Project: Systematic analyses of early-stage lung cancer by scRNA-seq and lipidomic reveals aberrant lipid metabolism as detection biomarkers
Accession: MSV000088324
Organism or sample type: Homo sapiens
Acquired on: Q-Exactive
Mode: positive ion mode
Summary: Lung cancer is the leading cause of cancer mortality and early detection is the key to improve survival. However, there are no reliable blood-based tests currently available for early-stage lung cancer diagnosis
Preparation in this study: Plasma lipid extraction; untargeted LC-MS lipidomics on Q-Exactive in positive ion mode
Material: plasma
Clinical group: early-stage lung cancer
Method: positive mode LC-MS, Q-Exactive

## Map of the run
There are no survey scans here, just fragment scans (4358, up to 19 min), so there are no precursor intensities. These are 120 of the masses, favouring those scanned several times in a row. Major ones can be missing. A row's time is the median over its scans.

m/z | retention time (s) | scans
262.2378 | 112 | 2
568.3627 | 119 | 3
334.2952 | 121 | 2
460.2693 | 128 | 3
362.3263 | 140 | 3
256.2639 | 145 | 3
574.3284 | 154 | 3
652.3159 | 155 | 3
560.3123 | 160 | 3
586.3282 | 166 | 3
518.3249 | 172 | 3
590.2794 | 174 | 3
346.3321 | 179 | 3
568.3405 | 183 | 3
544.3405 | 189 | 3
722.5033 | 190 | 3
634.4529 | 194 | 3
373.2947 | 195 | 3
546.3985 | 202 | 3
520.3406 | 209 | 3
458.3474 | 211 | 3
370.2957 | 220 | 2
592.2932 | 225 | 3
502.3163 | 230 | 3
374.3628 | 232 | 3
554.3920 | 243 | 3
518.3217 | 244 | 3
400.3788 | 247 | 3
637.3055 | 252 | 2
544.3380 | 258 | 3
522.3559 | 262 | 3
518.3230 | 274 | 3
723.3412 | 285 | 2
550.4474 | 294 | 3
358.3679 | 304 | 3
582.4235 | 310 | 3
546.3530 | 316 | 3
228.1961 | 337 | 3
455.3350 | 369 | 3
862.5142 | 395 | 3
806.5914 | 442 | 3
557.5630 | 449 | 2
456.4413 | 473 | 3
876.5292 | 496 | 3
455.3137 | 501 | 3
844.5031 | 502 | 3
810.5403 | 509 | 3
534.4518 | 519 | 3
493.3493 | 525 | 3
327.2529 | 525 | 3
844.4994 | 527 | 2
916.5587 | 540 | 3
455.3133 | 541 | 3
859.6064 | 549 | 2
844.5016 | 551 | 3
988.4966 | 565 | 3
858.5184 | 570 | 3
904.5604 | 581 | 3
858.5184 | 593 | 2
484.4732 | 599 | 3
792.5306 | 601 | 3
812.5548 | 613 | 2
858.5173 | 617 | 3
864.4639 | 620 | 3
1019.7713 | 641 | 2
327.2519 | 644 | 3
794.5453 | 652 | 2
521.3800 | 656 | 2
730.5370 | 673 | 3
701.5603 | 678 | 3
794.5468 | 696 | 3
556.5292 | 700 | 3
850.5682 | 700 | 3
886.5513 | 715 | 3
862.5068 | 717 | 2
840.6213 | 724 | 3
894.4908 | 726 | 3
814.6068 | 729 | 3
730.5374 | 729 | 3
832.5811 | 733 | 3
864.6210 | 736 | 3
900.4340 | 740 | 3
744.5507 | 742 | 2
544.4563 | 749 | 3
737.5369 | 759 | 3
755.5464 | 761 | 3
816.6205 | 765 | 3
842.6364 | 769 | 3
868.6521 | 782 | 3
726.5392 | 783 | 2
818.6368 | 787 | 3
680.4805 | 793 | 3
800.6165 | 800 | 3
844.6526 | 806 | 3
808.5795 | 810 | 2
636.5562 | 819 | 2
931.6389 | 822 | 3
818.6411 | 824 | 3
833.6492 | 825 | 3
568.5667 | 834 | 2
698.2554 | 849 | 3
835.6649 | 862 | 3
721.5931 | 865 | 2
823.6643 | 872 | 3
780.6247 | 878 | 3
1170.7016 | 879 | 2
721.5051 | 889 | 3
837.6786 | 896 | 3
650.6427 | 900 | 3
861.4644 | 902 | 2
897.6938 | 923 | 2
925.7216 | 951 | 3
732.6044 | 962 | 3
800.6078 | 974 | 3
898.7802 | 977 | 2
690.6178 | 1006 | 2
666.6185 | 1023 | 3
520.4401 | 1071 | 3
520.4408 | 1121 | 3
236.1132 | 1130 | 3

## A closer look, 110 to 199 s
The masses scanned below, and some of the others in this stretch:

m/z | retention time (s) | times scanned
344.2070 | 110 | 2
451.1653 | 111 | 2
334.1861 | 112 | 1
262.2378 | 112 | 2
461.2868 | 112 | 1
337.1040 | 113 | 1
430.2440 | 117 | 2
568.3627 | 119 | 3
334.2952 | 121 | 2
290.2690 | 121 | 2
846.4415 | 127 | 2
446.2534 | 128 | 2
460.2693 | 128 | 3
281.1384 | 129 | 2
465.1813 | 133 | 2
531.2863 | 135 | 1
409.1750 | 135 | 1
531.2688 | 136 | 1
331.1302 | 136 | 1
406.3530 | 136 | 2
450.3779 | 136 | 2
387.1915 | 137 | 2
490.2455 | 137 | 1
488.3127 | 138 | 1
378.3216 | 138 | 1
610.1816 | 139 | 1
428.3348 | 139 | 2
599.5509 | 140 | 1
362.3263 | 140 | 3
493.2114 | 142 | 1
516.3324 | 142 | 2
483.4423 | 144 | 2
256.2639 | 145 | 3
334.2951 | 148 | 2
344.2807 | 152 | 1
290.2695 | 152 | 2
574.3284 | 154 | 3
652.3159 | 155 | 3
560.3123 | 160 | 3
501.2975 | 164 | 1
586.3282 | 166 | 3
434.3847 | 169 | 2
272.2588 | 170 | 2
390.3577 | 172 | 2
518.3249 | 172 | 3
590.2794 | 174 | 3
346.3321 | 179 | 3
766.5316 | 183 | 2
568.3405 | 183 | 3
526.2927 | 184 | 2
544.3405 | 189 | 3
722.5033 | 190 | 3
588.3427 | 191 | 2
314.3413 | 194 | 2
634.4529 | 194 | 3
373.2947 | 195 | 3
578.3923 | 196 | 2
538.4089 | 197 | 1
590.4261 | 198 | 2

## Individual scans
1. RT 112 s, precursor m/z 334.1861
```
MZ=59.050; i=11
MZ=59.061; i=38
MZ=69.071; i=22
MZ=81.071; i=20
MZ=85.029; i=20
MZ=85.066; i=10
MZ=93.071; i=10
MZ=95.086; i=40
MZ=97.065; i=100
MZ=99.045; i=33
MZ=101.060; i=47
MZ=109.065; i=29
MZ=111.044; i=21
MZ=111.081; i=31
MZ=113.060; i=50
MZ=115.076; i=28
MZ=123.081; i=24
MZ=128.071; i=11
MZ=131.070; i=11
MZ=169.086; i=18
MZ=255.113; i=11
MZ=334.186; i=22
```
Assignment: Likely formula C15H24O7 ([M+NH4]+, ion C15H28NO7+). Estimated probability 0.87.
Peak formulas, by exact mass: m/z 59.050 C3H7O+; m/z 69.071 C5H9+; m/z 81.071 C6H9+; m/z 85.029 C4H5O2+; m/z 85.066 C5H9O+; m/z 93.071 C7H9+; m/z 95.086 C7H11+; m/z 97.065 C6H9O+; m/z 99.045 C5H7O2+; m/z 101.060 C5H9O2+; m/z 109.065 C7H9O+; m/z 111.044 C6H7O2+; m/z 111.081 C7H11O+; m/z 113.060 C6H9O2+; m/z 115.076 C6H11O2+; m/z 123.081 C8H11O+; m/z 131.070 C6H11O3+; m/z 169.086 C9H13O3+ loss of C6H15NO4; m/z 334.186 C15H28NO7+ precursor
Candidates for C15H24O7 [M+NH4]+, with the chance of each: CC1(C)OCC(C2OC(C)(C)OC2C2OC(C)(C)OC2=O)O1 (11%); other (89%)

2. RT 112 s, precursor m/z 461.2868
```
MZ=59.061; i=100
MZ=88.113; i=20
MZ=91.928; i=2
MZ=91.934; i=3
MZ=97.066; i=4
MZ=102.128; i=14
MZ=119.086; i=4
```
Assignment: Ion formula probably C25H42NaO6+. The call may need more than this one scan. Some main peaks are unassigned, so the spectrum may be mixed.

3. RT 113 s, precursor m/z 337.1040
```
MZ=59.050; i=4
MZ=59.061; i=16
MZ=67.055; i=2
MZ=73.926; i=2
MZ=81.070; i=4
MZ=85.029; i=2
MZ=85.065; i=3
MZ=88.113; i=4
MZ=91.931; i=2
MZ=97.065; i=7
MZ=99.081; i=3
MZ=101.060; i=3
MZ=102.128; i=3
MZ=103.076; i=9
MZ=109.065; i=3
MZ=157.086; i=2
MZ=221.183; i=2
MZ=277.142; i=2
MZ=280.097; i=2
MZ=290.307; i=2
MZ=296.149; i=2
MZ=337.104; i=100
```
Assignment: Ion formula probably C15H22KO6+. This ion alone may not settle the call. Estimated probability 0.82.
Peak formulas, by exact mass: m/z 59.050 C3H7O+; m/z 67.055 C5H7+; m/z 81.070 C6H9+; m/z 85.029 C4H5O2+; m/z 85.065 C5H9O+; m/z 97.065 C6H9O+; m/z 99.081 C6H11O+; m/z 101.060 C5H9O2+; m/z 103.076 C5H11O2+; m/z 109.065 C7H9O+; m/z 157.086 C8H13O3+ loss of C7H9KO3; m/z 337.104 C15H22KO6+ precursor

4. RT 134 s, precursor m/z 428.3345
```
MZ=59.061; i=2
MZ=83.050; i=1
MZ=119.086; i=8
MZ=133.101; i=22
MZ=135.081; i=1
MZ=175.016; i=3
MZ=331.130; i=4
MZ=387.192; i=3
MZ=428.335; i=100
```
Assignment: Ion formula probably C22H47NNaO5+. This ion alone may not settle the call. Estimated probability 0.75.
Peak formulas, by exact mass: m/z 83.050 C5H7O+; m/z 119.086 C9H11+; m/z 133.101 C10H13+; m/z 135.081 C9H11O+; m/z 428.335 C22H47NNaO5+ precursor

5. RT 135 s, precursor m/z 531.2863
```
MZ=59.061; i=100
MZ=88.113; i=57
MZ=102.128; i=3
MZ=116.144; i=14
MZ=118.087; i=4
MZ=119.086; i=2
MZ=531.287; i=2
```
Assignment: By mass alone: 116.144 C7H18N+, 88.113 C5H14N+, 59.061 C2H7N2+.

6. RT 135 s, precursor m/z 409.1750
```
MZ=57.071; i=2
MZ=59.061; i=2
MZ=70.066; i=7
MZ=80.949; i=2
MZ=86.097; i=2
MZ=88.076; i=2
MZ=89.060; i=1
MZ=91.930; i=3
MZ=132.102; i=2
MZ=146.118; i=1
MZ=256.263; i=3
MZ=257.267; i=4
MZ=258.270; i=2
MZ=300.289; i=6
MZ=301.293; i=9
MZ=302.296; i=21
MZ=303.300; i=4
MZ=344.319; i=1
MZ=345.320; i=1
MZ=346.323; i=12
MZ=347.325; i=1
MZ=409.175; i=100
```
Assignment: By mass alone: 89.060 C4H9O2+, 88.076 C4H10NO+, 86.097 C5H12N+, 70.066 C4H8N+, 59.061 C2H7N2+, 57.071 C4H9+. Commonly read as 70.066 (proline immonium), though other structures fit.

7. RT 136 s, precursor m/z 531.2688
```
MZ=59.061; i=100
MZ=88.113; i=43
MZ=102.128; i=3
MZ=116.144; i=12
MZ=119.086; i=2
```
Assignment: By mass alone: 116.144 C7H18N+, 88.113 C5H14N+, 59.061 C2H7N2+.

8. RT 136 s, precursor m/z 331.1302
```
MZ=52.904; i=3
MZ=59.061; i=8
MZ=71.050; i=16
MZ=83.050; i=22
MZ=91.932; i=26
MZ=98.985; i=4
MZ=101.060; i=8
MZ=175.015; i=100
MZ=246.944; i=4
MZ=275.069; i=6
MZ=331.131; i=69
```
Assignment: By mass alone: 59.061 C2H7N2+. Ranked ion formulas (unconfirmed): C15H24O6P+ 0.40.

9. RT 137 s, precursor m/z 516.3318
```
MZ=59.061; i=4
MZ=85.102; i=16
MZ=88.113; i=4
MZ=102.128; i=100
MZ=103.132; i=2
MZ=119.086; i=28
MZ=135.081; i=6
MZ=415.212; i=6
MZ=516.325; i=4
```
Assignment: Ranked ion formulas (unconfirmed): C30H46NO6+ 0.62. If C30H46NO6+: fragment formulas: 415.212 C24H31O6+, 135.081 C9H11O+, 119.086 C9H11+, 102.128 C6H16N+, 88.113 C5H14N+, 85.102 C6H13+.

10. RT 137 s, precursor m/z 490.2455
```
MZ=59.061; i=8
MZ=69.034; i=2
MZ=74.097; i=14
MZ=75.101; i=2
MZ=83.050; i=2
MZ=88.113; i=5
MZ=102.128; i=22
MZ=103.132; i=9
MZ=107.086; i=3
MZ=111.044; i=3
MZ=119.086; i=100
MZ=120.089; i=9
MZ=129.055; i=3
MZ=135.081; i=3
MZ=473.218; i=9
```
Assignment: By mass alone: 119.086 C9H11+, 102.128 C6H16N+, 74.097 C4H12N+, 59.061 C2H7N2+. Ranked ion formulas (unconfirmed): C27H32N5O4+ 0.13.

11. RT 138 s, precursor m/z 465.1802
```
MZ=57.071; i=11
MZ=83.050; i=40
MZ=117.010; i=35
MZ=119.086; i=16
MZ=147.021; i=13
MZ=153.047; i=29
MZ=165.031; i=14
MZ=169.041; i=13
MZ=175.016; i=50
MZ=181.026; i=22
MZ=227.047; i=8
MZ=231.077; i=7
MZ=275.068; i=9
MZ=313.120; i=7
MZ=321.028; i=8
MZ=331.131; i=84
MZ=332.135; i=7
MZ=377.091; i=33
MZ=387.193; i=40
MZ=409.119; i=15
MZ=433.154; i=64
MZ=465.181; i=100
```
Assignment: Likely calcium adduct ion: CaC14H37N2O10S+. Estimated probability 0.53.

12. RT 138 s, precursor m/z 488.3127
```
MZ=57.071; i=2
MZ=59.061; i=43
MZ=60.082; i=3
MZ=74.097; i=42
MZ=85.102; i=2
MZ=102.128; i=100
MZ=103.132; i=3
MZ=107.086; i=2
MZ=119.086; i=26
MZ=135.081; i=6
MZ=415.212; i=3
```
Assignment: By mass alone: 119.086 C9H11+, 102.128 C6H16N+, 74.097 C4H12N+, 59.061 C2H7N2+. Ranked ion formulas (unconfirmed): C27H42N3O5+ 0.11.

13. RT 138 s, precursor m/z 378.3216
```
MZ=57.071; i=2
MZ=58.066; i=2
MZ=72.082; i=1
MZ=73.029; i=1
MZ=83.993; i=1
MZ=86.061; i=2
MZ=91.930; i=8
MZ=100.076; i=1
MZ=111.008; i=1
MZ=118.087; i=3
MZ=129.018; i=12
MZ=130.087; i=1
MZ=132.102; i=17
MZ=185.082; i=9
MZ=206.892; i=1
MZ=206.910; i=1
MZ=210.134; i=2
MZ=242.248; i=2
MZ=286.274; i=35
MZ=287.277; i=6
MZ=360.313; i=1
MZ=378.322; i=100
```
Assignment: Likely formula C20H44NO5 ([M]+, ion C20H44NO5+). Estimated probability 0.88.
Peak formulas, by exact mass: m/z 57.071 C4H9+; m/z 58.066 C3H8N+; m/z 73.029 C3H5O2+; m/z 86.061 C4H8NO+; m/z 118.087 C5H12NO2+; m/z 132.102 C6H14NO2+; m/z 210.134 C8H20NO5+ loss of C12H24; m/z 242.248 C15H32NO+ loss of C5H12O4; m/z 286.274 C17H36NO2+ loss of C3H8O3; m/z 378.322 C20H44NO5+ precursor
Candidates for C20H44NO5 [M]+, with the chance of each: CCCCCCCCCCCC[N+](CCO)(CC(O)CO)CC(O)CO (in silico) (19%); other (81%)

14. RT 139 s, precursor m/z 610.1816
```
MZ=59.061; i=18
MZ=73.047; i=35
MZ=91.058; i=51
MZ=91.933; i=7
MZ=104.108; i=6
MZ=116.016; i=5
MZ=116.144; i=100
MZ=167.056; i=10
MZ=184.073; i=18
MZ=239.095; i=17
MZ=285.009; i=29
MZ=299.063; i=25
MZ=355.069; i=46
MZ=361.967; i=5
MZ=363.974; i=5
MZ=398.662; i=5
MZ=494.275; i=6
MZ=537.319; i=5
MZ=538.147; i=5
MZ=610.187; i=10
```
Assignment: Likely siloxane background ion. This scan alone may not settle the call. Estimated probability 0.93.

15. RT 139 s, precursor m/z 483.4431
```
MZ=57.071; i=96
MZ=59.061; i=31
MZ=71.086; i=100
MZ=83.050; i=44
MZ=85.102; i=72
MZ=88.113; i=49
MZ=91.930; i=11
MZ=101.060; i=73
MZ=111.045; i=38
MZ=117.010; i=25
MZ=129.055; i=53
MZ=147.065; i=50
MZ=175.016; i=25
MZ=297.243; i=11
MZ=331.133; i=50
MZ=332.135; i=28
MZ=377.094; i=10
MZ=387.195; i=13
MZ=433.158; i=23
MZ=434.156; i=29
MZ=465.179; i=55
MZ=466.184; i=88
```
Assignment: Ion formula probably C30H59O4+. Estimated probability 0.65.
Peak formulas, by exact mass: m/z 57.071 C4H9+; m/z 71.086 C5H11+; m/z 83.050 C5H7O+; m/z 85.102 C6H13+; m/z 101.060 C5H9O2+; m/z 111.045 C6H7O2+; m/z 129.055 C6H9O3+; m/z 147.065 C6H11O4+; m/z 297.243 C18H33O3+ loss of C12H26O
Candidates for C30H58O4 [M+H]+, with the chance of each: bis(10-methylundecyl) hexanedioate, CC(C)CCCCCCCCCOC(=O)CCCCC(=O)OCCCCCCCCCC(C)C (15%); didodecyl hexanedioate, CCCCCCCCCCCCOC(=O)CCCCC(=O)OCCCCCCCCCCCC (5%); bis(2-butyloctyl) hexanedioate, CCCCCCC(CCCC)COC(=O)CCCCC(=O)OCC(CCCC)CCCCCC (5%); other (75%)

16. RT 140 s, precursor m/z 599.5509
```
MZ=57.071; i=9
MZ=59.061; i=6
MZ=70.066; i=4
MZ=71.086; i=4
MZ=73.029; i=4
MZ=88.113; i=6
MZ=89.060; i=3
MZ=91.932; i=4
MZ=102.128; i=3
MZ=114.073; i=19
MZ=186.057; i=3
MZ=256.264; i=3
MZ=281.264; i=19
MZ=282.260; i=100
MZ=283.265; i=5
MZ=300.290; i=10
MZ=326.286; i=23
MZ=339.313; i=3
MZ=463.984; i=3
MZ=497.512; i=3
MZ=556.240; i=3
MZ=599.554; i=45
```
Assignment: By mass alone: 88.113 C5H14N+, 59.061 C2H7N2+, 57.071 C4H9+.

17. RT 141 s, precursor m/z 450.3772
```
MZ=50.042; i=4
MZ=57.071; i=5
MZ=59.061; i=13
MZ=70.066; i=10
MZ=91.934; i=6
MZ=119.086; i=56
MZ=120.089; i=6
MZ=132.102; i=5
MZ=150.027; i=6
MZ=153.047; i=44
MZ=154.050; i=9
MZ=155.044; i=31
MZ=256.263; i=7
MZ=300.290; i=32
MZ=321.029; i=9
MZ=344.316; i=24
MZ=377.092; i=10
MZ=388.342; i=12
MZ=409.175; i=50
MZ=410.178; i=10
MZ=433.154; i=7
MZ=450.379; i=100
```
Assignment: Likely formula C24H51NO6 ([M+H]+, ion C24H52NO6+). Estimated probability 0.73.
Peak formulas, by exact mass: m/z 57.071 C4H9+; m/z 70.066 C4H8N+; m/z 119.086 C9H11+; m/z 132.102 C6H14NO2+; m/z 256.263 C16H34NO+ loss of C8H18O5; m/z 300.290 C18H38NO2+ loss of C6H14O4; m/z 344.316 C20H42NO3+ loss of C4H10O3; m/z 388.342 C22H46NO4+ loss of C2H6O2; m/z 450.379 C24H52NO6+ precursor
Candidates for C24H51NO6 [M+H]+, with the chance of each: CCCCCCCCCCCCN(CCOCCOCCO)CCOCCOCCO (21%); CCCCCCCCCCCCN(CCOCCO)CCOCCOCCOCCO (in silico) (6%); other (73%)

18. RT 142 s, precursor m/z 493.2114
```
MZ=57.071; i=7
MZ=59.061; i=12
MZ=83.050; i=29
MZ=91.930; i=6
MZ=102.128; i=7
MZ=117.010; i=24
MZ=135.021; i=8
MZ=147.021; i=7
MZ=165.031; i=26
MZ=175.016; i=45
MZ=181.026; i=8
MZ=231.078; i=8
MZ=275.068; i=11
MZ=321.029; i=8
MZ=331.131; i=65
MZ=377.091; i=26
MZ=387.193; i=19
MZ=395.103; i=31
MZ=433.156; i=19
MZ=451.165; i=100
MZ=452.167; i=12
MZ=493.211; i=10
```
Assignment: Ion formula probably C22H39O8P2+. This ion alone may not settle the call. Estimated probability 0.78.
Peak formulas, by exact mass: m/z 57.071 C4H9+; m/z 83.050 C5H7O+; m/z 135.021 C4H8O3P+; m/z 147.021 C5H8O3P+; m/z 165.031 C5H10O4P+; m/z 175.016 C6H8O4P+; m/z 181.026 C5H10O5P+; m/z 231.078 C10H16O4P+; m/z 321.029 C11H15O7P2+ loss of C11H24O; m/z 377.091 C15H23O7P2+ loss of C7H16O; m/z 395.103 C15H25O8P2+ loss of C7H14; m/z 433.156 C19H31O7P2+ loss of C3H8O; m/z 451.165 C19H33O8P2+ loss of C3H6; m/z 493.211 C22H39O8P2+ precursor

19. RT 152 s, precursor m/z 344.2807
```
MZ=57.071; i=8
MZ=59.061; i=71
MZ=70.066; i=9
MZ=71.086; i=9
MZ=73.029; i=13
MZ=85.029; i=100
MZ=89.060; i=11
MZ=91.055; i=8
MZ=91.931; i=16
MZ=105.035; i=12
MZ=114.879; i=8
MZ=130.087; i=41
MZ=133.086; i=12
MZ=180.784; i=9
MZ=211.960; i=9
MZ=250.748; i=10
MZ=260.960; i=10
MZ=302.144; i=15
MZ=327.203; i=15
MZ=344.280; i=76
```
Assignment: Ion formula C19H38NO4+; adduct and structure open. This scan alone may not settle the call. Estimated probability 0.92.
Peak formulas, by exact mass: m/z 57.071 C4H9+; m/z 70.066 C4H8N+; m/z 71.086 C5H11+; m/z 73.029 C3H5O2+; m/z 85.029 C4H5O2+; m/z 91.055 C7H7+; m/z 105.035 C7H5O+; m/z 130.087 C6H12NO2+; m/z 344.280 C19H38NO4+ precursor

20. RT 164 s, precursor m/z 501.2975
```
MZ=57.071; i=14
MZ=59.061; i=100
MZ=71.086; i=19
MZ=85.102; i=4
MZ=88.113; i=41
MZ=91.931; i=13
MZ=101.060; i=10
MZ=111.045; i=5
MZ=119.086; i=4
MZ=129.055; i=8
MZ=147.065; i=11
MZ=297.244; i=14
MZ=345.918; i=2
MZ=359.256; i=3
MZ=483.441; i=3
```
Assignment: Ion formula probably C26H46O7P+. This ion alone may not settle the call. Some main peaks are unassigned, so the spectrum may be mixed.

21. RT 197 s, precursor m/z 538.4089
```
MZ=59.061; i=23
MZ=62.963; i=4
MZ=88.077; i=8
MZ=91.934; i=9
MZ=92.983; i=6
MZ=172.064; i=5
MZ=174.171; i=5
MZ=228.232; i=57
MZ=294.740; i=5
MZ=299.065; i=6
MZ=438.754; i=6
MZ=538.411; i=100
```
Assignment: Ion formula probably C29H57NNaO6+. This ion alone may not settle the call. Estimated probability 0.64.
Peak formulas, by exact mass: m/z 88.077 C4H10NO+; m/z 228.232 C14H30NO+; m/z 538.411 C29H57NNaO6+ precursor

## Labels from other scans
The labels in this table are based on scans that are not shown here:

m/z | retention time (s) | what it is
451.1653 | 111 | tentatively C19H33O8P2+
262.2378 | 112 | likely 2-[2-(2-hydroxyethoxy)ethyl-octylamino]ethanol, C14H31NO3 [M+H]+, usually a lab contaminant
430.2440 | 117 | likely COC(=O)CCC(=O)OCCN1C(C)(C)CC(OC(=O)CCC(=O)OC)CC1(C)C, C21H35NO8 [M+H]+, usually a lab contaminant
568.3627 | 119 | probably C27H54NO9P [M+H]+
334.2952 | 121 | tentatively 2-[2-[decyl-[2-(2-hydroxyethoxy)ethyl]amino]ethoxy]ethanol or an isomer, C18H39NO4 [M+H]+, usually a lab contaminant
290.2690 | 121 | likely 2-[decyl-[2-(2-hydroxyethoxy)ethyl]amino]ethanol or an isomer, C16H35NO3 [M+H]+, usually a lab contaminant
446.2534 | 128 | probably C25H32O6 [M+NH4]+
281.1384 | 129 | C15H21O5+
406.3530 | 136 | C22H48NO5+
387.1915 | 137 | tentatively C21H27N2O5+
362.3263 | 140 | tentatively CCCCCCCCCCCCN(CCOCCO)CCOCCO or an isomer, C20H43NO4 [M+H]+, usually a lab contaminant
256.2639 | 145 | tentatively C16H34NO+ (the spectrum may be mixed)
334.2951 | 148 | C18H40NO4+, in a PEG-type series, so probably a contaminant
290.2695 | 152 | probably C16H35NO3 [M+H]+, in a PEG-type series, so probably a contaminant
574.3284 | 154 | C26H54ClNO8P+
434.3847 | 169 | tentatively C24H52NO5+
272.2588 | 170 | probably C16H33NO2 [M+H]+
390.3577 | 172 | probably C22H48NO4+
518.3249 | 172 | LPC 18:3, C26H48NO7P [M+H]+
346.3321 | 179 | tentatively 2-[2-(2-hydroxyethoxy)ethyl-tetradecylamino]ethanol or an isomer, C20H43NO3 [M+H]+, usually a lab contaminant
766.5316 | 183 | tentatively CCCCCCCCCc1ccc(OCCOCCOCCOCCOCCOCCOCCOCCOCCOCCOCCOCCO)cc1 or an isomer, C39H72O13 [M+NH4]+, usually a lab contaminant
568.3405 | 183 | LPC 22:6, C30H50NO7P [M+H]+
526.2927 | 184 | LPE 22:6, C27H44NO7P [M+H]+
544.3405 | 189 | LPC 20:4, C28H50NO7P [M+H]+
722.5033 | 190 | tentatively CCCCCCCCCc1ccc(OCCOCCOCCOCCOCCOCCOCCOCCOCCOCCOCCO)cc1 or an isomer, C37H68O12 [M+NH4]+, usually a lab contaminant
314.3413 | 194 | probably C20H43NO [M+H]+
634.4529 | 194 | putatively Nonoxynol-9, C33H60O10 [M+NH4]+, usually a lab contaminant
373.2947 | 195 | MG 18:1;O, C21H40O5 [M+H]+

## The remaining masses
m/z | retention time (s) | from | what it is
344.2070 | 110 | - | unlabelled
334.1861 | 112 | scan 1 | probably C15H24O7 [M+NH4]+
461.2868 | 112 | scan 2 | tentatively C25H42NaO6+ (the spectrum may be mixed)
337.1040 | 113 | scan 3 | tentatively C15H22KO6+
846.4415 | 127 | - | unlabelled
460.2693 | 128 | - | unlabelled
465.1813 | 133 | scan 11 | probably a calcium adduct ion
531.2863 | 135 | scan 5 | unlabelled
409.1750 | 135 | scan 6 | unlabelled
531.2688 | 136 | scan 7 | unlabelled
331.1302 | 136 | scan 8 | unlabelled
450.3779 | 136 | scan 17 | probably C24H51NO6 [M+H]+
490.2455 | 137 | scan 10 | unlabelled
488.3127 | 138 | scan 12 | unlabelled
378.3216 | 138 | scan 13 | probably C20H44NO5 [M]+, in a PEG-type series, so probably a contaminant
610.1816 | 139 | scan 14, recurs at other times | probably a siloxane background ion (perhaps background, or a peak's tail)
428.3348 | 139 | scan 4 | tentatively C22H47NNaO5+
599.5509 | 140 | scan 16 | unlabelled
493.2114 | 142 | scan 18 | tentatively C22H39O8P2+
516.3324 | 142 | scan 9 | unlabelled
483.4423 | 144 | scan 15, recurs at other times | tentatively C30H59O4+ (perhaps background, or a peak's tail)
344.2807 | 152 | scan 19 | probably C19H38NO4+
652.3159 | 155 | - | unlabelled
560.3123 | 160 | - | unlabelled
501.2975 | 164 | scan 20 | tentatively C26H46O7P+ (the spectrum may be mixed)
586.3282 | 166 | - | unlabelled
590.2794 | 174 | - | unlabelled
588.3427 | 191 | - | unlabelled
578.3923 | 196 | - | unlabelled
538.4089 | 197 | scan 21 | tentatively C29H57NNaO6+
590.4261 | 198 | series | probably an ethoxylated polymer, in a series with steps of C2H4O